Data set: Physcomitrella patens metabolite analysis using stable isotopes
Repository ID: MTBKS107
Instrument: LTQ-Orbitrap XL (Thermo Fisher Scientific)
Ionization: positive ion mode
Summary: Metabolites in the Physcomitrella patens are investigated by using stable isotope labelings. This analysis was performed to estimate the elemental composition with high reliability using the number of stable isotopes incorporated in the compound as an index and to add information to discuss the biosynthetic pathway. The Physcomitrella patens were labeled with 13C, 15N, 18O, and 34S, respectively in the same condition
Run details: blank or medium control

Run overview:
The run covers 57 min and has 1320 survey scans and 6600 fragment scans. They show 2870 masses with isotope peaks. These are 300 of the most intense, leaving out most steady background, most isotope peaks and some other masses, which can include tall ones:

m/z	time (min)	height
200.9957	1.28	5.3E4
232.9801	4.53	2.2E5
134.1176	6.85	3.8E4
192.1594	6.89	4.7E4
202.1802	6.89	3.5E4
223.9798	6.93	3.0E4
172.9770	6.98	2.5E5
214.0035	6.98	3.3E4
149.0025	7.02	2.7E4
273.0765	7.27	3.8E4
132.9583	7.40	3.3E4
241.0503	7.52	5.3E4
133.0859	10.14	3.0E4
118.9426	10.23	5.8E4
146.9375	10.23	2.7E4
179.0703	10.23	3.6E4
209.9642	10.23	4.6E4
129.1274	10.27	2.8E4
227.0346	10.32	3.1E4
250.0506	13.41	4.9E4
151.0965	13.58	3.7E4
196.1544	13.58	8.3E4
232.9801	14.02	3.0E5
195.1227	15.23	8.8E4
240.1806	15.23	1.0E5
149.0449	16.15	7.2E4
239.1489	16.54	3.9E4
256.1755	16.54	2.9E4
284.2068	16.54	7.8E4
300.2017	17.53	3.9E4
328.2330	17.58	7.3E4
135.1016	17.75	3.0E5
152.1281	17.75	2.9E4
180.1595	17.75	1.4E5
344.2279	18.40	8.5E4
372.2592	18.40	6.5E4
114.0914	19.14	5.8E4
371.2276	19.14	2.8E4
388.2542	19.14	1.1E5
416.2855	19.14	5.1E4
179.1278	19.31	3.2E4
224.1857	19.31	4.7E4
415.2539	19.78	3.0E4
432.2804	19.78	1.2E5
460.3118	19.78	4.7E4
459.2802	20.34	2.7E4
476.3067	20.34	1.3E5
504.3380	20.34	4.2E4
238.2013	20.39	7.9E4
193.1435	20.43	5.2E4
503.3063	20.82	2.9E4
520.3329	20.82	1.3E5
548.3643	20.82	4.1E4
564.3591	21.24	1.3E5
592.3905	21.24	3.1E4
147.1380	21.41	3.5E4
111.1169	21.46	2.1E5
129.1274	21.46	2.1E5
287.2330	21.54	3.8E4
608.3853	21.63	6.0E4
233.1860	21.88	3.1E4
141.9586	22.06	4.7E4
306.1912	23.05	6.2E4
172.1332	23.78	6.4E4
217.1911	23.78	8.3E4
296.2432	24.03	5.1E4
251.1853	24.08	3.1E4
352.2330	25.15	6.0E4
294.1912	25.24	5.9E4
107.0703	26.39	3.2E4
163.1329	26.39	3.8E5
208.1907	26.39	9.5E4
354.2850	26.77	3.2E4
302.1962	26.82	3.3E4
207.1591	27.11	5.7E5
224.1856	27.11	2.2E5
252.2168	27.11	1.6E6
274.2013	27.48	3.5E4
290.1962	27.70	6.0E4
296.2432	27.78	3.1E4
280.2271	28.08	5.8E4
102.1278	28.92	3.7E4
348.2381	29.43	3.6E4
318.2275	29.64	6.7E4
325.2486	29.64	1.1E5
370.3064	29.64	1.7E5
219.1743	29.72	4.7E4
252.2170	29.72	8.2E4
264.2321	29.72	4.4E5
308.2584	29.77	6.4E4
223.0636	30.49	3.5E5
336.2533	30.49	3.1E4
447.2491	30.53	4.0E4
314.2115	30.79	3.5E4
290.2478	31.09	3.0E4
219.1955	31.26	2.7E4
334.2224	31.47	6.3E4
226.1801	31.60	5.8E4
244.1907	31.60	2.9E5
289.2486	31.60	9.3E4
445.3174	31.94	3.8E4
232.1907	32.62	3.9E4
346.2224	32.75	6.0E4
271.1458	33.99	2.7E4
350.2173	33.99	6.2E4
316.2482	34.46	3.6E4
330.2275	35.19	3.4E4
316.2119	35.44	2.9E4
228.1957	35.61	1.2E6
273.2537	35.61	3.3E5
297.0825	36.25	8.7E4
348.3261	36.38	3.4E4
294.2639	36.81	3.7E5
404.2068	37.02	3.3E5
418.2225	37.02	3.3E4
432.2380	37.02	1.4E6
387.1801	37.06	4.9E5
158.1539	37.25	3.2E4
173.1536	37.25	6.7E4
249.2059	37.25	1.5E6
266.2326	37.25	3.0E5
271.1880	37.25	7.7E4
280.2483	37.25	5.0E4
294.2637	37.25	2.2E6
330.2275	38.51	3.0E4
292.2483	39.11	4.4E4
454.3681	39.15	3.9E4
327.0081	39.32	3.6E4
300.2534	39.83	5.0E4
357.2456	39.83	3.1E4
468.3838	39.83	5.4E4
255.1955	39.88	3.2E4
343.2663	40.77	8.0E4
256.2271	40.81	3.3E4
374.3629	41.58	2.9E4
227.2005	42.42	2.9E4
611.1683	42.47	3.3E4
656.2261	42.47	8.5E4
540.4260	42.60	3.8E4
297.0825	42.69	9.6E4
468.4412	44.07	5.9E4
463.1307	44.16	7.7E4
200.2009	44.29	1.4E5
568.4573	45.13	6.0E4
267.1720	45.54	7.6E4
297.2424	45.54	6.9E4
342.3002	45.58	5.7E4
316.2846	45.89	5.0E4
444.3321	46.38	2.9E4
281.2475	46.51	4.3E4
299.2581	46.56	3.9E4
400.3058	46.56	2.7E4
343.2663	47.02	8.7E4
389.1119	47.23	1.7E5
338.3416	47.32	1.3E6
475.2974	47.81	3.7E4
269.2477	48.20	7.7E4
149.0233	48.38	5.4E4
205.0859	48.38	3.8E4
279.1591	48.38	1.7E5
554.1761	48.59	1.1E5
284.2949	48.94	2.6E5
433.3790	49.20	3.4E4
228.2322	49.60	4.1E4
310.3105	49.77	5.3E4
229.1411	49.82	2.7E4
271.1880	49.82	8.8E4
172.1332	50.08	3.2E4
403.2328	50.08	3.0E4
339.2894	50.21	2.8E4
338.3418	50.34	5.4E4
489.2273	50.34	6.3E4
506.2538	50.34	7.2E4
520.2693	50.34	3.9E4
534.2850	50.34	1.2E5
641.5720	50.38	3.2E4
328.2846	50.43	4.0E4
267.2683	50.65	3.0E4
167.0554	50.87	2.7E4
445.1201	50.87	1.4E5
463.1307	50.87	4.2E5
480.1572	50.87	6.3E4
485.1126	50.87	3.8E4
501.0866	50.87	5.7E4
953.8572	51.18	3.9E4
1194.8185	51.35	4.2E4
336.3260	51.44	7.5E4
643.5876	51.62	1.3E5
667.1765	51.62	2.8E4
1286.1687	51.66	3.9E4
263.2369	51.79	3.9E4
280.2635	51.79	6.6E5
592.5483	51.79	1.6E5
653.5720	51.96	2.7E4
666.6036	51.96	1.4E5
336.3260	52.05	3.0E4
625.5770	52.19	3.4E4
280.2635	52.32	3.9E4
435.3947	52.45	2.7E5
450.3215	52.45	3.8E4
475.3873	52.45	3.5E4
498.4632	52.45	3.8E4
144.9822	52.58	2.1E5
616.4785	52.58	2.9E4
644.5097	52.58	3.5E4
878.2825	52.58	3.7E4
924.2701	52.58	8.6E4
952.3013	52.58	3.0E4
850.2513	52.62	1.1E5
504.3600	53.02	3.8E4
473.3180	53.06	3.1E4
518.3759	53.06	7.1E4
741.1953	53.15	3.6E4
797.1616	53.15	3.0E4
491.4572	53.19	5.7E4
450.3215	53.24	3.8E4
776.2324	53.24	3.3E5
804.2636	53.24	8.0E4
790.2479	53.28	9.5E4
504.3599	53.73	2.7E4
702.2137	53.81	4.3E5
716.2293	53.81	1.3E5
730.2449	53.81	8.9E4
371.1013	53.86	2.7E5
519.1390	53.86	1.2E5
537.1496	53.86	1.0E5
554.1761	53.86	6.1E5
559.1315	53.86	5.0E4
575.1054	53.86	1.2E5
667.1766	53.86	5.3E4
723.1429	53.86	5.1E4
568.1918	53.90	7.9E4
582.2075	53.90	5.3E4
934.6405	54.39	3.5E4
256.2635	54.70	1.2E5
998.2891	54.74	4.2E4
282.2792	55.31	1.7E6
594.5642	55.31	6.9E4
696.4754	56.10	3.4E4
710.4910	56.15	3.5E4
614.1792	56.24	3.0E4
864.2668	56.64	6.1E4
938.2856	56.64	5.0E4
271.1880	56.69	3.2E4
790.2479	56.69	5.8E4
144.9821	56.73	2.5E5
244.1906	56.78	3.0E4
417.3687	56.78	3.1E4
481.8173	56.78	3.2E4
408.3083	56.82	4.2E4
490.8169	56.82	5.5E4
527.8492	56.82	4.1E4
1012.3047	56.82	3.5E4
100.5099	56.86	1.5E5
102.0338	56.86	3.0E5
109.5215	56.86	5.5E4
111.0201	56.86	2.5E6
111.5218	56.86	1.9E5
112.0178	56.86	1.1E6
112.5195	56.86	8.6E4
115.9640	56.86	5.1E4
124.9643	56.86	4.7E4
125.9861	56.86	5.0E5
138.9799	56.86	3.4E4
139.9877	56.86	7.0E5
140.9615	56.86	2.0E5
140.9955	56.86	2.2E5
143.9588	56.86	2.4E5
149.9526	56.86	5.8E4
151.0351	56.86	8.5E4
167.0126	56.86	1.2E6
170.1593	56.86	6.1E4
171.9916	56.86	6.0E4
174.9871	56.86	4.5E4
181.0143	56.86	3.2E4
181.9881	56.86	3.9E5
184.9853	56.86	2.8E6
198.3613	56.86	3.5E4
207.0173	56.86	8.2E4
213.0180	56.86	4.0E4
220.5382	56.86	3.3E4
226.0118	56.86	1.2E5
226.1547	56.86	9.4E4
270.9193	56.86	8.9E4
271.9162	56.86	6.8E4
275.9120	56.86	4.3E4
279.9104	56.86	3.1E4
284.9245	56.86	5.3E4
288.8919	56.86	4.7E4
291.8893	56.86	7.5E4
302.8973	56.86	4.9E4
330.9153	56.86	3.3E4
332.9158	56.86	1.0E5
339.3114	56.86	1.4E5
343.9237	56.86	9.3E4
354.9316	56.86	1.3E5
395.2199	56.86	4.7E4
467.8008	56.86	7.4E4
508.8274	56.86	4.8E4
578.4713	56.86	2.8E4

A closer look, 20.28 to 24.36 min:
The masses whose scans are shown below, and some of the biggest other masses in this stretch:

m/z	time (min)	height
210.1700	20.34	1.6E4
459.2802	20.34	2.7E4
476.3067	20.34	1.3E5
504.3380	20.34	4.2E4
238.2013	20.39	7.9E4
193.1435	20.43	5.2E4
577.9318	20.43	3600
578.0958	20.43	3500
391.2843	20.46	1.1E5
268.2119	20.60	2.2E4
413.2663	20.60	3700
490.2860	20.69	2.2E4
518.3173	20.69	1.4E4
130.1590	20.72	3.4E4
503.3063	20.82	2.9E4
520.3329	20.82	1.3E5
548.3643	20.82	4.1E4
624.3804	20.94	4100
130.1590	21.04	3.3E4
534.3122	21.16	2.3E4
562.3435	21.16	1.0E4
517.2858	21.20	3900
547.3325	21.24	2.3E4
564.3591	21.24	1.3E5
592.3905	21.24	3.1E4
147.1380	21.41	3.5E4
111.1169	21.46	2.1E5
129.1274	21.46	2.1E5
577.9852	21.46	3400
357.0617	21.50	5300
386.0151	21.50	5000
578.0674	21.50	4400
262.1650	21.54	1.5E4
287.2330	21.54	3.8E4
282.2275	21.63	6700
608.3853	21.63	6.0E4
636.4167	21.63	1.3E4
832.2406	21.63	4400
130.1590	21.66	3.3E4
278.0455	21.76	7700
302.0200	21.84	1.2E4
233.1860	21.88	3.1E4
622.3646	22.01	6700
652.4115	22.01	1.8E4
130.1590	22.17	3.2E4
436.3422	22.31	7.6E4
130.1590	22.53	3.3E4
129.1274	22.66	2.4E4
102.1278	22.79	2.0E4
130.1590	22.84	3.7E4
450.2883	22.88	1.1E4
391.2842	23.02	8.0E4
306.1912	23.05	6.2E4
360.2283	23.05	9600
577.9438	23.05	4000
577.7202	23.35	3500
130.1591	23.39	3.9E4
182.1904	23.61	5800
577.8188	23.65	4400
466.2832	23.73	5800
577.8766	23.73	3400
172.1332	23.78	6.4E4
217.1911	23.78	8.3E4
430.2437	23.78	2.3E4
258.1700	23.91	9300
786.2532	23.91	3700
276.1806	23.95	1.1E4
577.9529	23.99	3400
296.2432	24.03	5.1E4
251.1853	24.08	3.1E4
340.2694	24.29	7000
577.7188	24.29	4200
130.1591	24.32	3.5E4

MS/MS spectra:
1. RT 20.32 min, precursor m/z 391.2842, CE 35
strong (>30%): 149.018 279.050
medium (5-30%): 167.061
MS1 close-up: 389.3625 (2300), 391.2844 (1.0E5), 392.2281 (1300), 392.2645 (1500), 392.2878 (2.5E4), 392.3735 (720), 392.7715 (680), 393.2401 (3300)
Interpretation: Ion formula probably C24H39O4+. Much of the strong signal is not assigned to this ion.

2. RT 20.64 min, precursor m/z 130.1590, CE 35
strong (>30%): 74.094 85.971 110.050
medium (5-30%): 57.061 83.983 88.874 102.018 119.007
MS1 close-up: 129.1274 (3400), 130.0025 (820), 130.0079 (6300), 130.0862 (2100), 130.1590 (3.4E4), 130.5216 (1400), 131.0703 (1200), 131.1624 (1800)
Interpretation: Ion formula probably C8H20N+. Much of the strong signal is not assigned to this ion.

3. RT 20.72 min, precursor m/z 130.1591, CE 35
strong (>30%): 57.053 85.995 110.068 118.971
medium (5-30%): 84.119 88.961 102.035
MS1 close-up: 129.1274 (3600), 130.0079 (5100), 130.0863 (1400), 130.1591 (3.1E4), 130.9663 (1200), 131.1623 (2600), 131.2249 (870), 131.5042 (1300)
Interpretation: Ion formula probably C8H20N+. Much of the strong signal is not assigned to this ion.

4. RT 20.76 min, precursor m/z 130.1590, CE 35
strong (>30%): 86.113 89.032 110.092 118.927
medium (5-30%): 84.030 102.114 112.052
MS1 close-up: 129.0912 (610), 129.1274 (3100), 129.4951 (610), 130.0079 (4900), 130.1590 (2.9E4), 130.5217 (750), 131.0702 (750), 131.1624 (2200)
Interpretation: Ion formula probably C8H20N+. Much of the strong signal is not assigned to this ion.

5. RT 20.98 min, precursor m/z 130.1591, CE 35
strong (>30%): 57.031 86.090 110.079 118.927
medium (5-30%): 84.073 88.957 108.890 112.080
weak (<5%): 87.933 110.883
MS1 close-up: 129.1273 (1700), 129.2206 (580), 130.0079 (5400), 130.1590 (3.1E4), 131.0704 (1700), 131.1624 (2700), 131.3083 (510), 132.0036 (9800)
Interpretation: Ion formula probably C8H20N+. Much of the strong signal is not assigned to this ion.

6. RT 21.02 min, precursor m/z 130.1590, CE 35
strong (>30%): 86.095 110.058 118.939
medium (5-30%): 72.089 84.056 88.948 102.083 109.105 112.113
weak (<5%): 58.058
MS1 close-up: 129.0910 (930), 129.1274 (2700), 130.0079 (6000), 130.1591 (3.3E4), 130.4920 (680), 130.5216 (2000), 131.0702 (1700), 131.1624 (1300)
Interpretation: Ion formula probably C8H20N+. Much of the strong signal is not assigned to this ion.

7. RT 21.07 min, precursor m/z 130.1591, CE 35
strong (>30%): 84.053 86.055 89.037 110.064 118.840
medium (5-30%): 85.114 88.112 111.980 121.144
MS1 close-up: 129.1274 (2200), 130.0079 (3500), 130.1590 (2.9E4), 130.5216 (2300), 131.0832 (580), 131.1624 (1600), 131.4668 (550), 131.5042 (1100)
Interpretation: Ion formula probably C8H20N+. Much of the strong signal is not assigned to this ion.

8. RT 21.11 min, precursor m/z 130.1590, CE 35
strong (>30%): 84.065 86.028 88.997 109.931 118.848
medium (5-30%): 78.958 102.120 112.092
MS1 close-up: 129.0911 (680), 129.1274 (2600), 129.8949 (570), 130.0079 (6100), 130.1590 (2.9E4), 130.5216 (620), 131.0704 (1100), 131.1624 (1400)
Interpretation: Ion formula probably C8H20N+. Much of the strong signal is not assigned to this ion.

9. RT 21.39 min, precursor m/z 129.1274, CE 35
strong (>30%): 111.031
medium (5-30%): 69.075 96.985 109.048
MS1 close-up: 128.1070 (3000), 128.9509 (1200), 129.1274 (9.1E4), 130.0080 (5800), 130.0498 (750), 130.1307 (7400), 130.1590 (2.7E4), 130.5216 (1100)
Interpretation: Ion formula probably C8H17O+. This scan alone may not settle the call. Much of the strong signal is not assigned to this ion.

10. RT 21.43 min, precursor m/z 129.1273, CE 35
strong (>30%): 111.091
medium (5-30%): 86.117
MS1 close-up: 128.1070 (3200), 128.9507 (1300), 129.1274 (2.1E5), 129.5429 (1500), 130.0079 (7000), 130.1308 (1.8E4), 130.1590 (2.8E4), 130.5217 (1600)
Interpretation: Ion formula probably C8H17O+. Much of the strong signal is not assigned to this ion.

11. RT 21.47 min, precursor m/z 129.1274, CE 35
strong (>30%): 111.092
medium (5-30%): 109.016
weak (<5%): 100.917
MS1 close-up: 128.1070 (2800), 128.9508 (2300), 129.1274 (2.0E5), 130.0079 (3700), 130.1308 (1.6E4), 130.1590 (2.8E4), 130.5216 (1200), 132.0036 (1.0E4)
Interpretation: Ion formula probably C8H17O+. Much of the strong signal is not assigned to this ion.

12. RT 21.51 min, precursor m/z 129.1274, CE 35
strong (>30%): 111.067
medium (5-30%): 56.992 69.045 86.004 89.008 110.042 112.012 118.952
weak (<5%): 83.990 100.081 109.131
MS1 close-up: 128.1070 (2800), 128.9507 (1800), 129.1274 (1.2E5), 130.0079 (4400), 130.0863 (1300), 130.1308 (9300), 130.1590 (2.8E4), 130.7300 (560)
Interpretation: Ion formula probably C8H17O+. This scan alone may not settle the call. Much of the strong signal is not assigned to this ion.

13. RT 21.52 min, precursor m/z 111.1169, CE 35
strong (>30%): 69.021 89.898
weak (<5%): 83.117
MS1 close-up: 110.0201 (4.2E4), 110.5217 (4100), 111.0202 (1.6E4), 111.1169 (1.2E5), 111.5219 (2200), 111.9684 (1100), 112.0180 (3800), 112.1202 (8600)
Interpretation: Ion formula probably C8H15+. Another ion of the same compound would help confirm this. Much of the strong signal is not assigned to this ion.

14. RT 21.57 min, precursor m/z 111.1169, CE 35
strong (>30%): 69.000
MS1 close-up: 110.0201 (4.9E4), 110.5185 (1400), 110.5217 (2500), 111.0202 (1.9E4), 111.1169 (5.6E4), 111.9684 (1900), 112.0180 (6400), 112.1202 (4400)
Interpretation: Ion formula probably C8H15+. Much of the strong signal is not assigned to this ion.

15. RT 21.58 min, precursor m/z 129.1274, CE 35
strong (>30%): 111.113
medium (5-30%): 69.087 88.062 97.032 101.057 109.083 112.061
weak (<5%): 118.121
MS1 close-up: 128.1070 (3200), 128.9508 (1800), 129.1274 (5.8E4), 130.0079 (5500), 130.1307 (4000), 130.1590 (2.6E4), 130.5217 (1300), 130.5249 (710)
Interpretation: Ion formula probably C8H17O+.

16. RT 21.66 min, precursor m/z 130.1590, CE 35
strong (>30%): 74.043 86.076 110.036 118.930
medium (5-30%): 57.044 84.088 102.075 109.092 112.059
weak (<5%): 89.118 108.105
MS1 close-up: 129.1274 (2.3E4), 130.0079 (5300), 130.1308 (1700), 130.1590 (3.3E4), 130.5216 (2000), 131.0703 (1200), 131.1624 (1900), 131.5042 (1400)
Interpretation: Ion formula probably C8H20N+. Much of the strong signal is not assigned to this ion.

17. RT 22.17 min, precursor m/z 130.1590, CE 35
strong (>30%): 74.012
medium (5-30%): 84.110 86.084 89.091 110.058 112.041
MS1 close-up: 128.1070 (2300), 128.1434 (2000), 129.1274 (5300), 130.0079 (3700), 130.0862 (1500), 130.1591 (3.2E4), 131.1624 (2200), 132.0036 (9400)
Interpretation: Ion formula probably C8H20N+. Much of the strong signal is not assigned to this ion.

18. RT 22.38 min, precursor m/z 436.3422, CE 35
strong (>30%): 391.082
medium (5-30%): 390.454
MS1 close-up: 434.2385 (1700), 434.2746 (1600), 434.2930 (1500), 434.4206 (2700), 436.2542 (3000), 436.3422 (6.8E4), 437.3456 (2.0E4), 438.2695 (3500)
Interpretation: Ion formula probably C26H46NO4+. Much of the strong signal is not assigned to this ion.

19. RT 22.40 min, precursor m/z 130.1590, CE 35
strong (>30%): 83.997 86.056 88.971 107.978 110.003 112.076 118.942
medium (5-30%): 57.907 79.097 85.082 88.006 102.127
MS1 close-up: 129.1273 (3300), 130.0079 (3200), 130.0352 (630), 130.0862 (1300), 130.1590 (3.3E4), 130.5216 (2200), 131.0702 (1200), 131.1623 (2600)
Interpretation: Ion formula probably C8H20N+. Much of the strong signal is not assigned to this ion.

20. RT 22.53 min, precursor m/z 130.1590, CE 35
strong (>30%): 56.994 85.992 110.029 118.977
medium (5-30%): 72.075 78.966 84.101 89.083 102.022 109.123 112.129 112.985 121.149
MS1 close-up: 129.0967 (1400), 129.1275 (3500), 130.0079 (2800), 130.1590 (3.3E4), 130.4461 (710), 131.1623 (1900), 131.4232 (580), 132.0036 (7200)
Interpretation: Ion formula probably C8H20N+. Much of the strong signal is not assigned to this ion.

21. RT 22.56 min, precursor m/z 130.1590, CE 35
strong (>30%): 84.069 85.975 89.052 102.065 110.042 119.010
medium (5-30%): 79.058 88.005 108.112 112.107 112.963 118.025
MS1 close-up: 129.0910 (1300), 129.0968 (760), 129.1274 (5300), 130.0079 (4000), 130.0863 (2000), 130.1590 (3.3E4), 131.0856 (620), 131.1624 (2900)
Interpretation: Ion formula probably C8H20N+. Much of the strong signal is not assigned to this ion.

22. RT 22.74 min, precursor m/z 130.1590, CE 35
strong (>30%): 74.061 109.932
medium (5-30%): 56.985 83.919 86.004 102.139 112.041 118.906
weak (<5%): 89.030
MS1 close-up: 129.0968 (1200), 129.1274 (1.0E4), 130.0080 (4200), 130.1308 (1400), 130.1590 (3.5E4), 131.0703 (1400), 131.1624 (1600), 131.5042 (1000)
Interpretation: Ion formula probably C8H20N+. Much of the strong signal is not assigned to this ion.

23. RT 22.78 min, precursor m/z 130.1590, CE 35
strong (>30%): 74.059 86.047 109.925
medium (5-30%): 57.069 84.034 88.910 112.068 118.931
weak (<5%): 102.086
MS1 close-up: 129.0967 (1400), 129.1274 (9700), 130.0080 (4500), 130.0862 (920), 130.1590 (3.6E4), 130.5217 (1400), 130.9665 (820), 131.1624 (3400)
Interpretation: Ion formula probably C8H20N+. Much of the strong signal is not assigned to this ion.

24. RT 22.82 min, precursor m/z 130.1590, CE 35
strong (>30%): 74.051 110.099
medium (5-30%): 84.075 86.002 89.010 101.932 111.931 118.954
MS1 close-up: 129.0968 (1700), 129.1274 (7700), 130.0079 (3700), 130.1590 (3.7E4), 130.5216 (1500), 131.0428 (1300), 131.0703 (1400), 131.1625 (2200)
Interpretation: Ion formula probably C8H20N+. Much of the strong signal is not assigned to this ion.

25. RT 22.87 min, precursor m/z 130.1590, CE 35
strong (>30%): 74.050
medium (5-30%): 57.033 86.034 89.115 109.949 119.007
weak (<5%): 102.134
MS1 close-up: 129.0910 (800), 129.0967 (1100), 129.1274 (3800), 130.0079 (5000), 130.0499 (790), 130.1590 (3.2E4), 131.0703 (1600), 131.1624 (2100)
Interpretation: Ion formula probably C8H20N+. Much of the strong signal is not assigned to this ion.

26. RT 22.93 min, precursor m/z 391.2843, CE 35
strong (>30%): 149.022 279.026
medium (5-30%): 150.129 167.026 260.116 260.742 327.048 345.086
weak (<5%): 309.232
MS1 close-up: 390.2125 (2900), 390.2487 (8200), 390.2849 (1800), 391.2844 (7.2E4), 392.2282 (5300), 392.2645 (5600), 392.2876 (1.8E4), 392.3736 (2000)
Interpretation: Ion formula probably C24H39O4+. (p = 0.66).
Peak formulas, by exact mass: 149.022 = C8H5O3+

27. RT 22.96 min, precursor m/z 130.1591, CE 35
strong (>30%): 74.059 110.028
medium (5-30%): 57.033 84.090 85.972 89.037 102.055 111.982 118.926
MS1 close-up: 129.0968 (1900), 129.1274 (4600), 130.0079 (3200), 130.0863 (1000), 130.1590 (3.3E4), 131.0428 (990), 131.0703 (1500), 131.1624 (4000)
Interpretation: Ion formula probably C8H20N+. Much of the strong signal is not assigned to this ion.

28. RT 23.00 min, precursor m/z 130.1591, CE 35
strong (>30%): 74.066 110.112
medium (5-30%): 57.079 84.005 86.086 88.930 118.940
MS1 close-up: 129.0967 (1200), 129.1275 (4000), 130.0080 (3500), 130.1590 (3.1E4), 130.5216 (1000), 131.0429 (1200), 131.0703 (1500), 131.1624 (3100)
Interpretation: Ion formula probably C8H20N+. Much of the strong signal is not assigned to this ion.

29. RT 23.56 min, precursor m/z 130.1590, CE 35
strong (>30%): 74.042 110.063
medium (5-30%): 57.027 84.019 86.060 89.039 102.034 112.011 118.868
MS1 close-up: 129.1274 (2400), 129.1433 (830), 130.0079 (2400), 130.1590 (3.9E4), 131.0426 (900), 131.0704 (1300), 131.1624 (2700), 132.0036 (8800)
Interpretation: Ion formula probably C8H20N+. Much of the strong signal is not assigned to this ion.

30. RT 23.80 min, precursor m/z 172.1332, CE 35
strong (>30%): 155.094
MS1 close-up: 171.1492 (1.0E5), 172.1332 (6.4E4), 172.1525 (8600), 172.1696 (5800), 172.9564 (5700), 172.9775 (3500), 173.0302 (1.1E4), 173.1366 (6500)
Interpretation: Ion formula probably C9H18NO2+.

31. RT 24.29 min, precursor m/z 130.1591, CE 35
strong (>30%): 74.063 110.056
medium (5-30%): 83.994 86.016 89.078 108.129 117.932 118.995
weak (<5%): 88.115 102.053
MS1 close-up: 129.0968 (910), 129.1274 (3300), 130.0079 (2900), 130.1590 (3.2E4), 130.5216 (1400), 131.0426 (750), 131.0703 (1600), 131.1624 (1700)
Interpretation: Ion formula probably C8H20N+. Much of the strong signal is not assigned to this ion.

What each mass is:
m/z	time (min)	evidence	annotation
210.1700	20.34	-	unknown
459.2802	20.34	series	probably a PEG-type polymer or detergent, one of a series with steps of C2H4O
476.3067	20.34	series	probably a PEG-type polymer or detergent, one of a series with steps of C2H4O
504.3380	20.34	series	probably a PEG-type polymer or detergent, one of a series with steps of C2H4O
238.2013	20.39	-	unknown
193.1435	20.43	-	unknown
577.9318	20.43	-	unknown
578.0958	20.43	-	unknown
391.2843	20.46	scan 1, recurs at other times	tentatively C24H39O4+ (the spectrum may be mixed) (perhaps background, or a peak's tail)
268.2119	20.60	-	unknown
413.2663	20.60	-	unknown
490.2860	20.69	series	probably a PEG-type polymer or detergent, one of a series with steps of C2H4O
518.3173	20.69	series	probably a PEG-type polymer or detergent, one of a series with steps of C2H4O
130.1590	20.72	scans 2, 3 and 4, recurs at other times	tentatively C8H20N+ (the spectrum may be mixed) (perhaps background, or a peak's tail)
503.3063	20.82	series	probably a PEG-type polymer or detergent, one of a series with steps of C2H4O
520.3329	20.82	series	probably a PEG-type polymer or detergent, one of a series with steps of C2H4O
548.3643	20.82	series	probably a PEG-type polymer or detergent, one of a series with steps of C2H4O
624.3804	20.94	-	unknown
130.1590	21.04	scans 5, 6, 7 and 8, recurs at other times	tentatively C8H20N+ (the spectrum may be mixed) (perhaps background, or a peak's tail)
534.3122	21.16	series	probably a PEG-type polymer or detergent, one of a series with steps of C2H4O
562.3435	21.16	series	probably a PEG-type polymer or detergent, one of a series with steps of C2H4O
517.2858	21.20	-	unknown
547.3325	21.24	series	probably a PEG-type polymer or detergent, one of a series with steps of C2H4O
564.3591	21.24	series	probably a PEG-type polymer or detergent, one of a series with steps of C2H4O
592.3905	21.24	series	probably a PEG-type polymer or detergent, one of a series with steps of C2H4O
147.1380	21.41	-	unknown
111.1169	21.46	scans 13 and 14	tentatively C8H15+ (the spectrum may be mixed)
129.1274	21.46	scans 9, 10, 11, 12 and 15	tentatively C8H17O+ (the spectrum may be mixed)
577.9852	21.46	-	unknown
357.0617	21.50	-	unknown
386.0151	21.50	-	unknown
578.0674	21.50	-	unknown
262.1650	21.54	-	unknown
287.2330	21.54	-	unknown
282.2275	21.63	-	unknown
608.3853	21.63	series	probably a PEG-type polymer or detergent, one of a series with steps of C2H4O
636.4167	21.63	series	probably a PEG-type polymer or detergent, one of a series with steps of C2H4O
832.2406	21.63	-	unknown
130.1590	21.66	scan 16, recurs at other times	tentatively C8H20N+ (the spectrum may be mixed) (perhaps background, or a peak's tail)
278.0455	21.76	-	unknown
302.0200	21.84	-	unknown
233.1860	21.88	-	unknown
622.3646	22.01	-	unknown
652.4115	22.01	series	probably a PEG-type polymer or detergent, one of a series with steps of C2H4O
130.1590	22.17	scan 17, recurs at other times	tentatively C8H20N+ (the spectrum may be mixed) (perhaps background, or a peak's tail)
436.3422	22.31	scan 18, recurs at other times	tentatively C26H46NO4+ (the spectrum may be mixed) (perhaps background, or a peak's tail)
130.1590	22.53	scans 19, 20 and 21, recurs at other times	tentatively C8H20N+ (the spectrum may be mixed) (perhaps background, or a peak's tail)
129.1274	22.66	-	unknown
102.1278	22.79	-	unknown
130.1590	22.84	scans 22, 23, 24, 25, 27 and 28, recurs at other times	tentatively C8H20N+ (the spectrum may be mixed) (perhaps background, or a peak's tail)
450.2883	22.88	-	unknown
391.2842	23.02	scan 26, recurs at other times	tentatively C24H39O4+ (perhaps background, or a peak's tail)
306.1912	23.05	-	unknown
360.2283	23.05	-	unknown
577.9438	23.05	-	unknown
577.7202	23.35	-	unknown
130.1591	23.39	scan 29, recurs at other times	tentatively C8H20N+ (the spectrum may be mixed) (perhaps background, or a peak's tail)
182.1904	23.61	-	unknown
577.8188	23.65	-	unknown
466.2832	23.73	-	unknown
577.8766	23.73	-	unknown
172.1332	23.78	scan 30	tentatively C9H18NO2+
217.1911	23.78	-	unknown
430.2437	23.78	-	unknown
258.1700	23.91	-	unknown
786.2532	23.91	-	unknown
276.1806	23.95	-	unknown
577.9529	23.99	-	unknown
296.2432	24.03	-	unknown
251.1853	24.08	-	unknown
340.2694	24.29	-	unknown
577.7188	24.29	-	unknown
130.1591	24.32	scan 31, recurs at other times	tentatively C8H20N+ (the spectrum may be mixed) (perhaps background, or a peak's tail)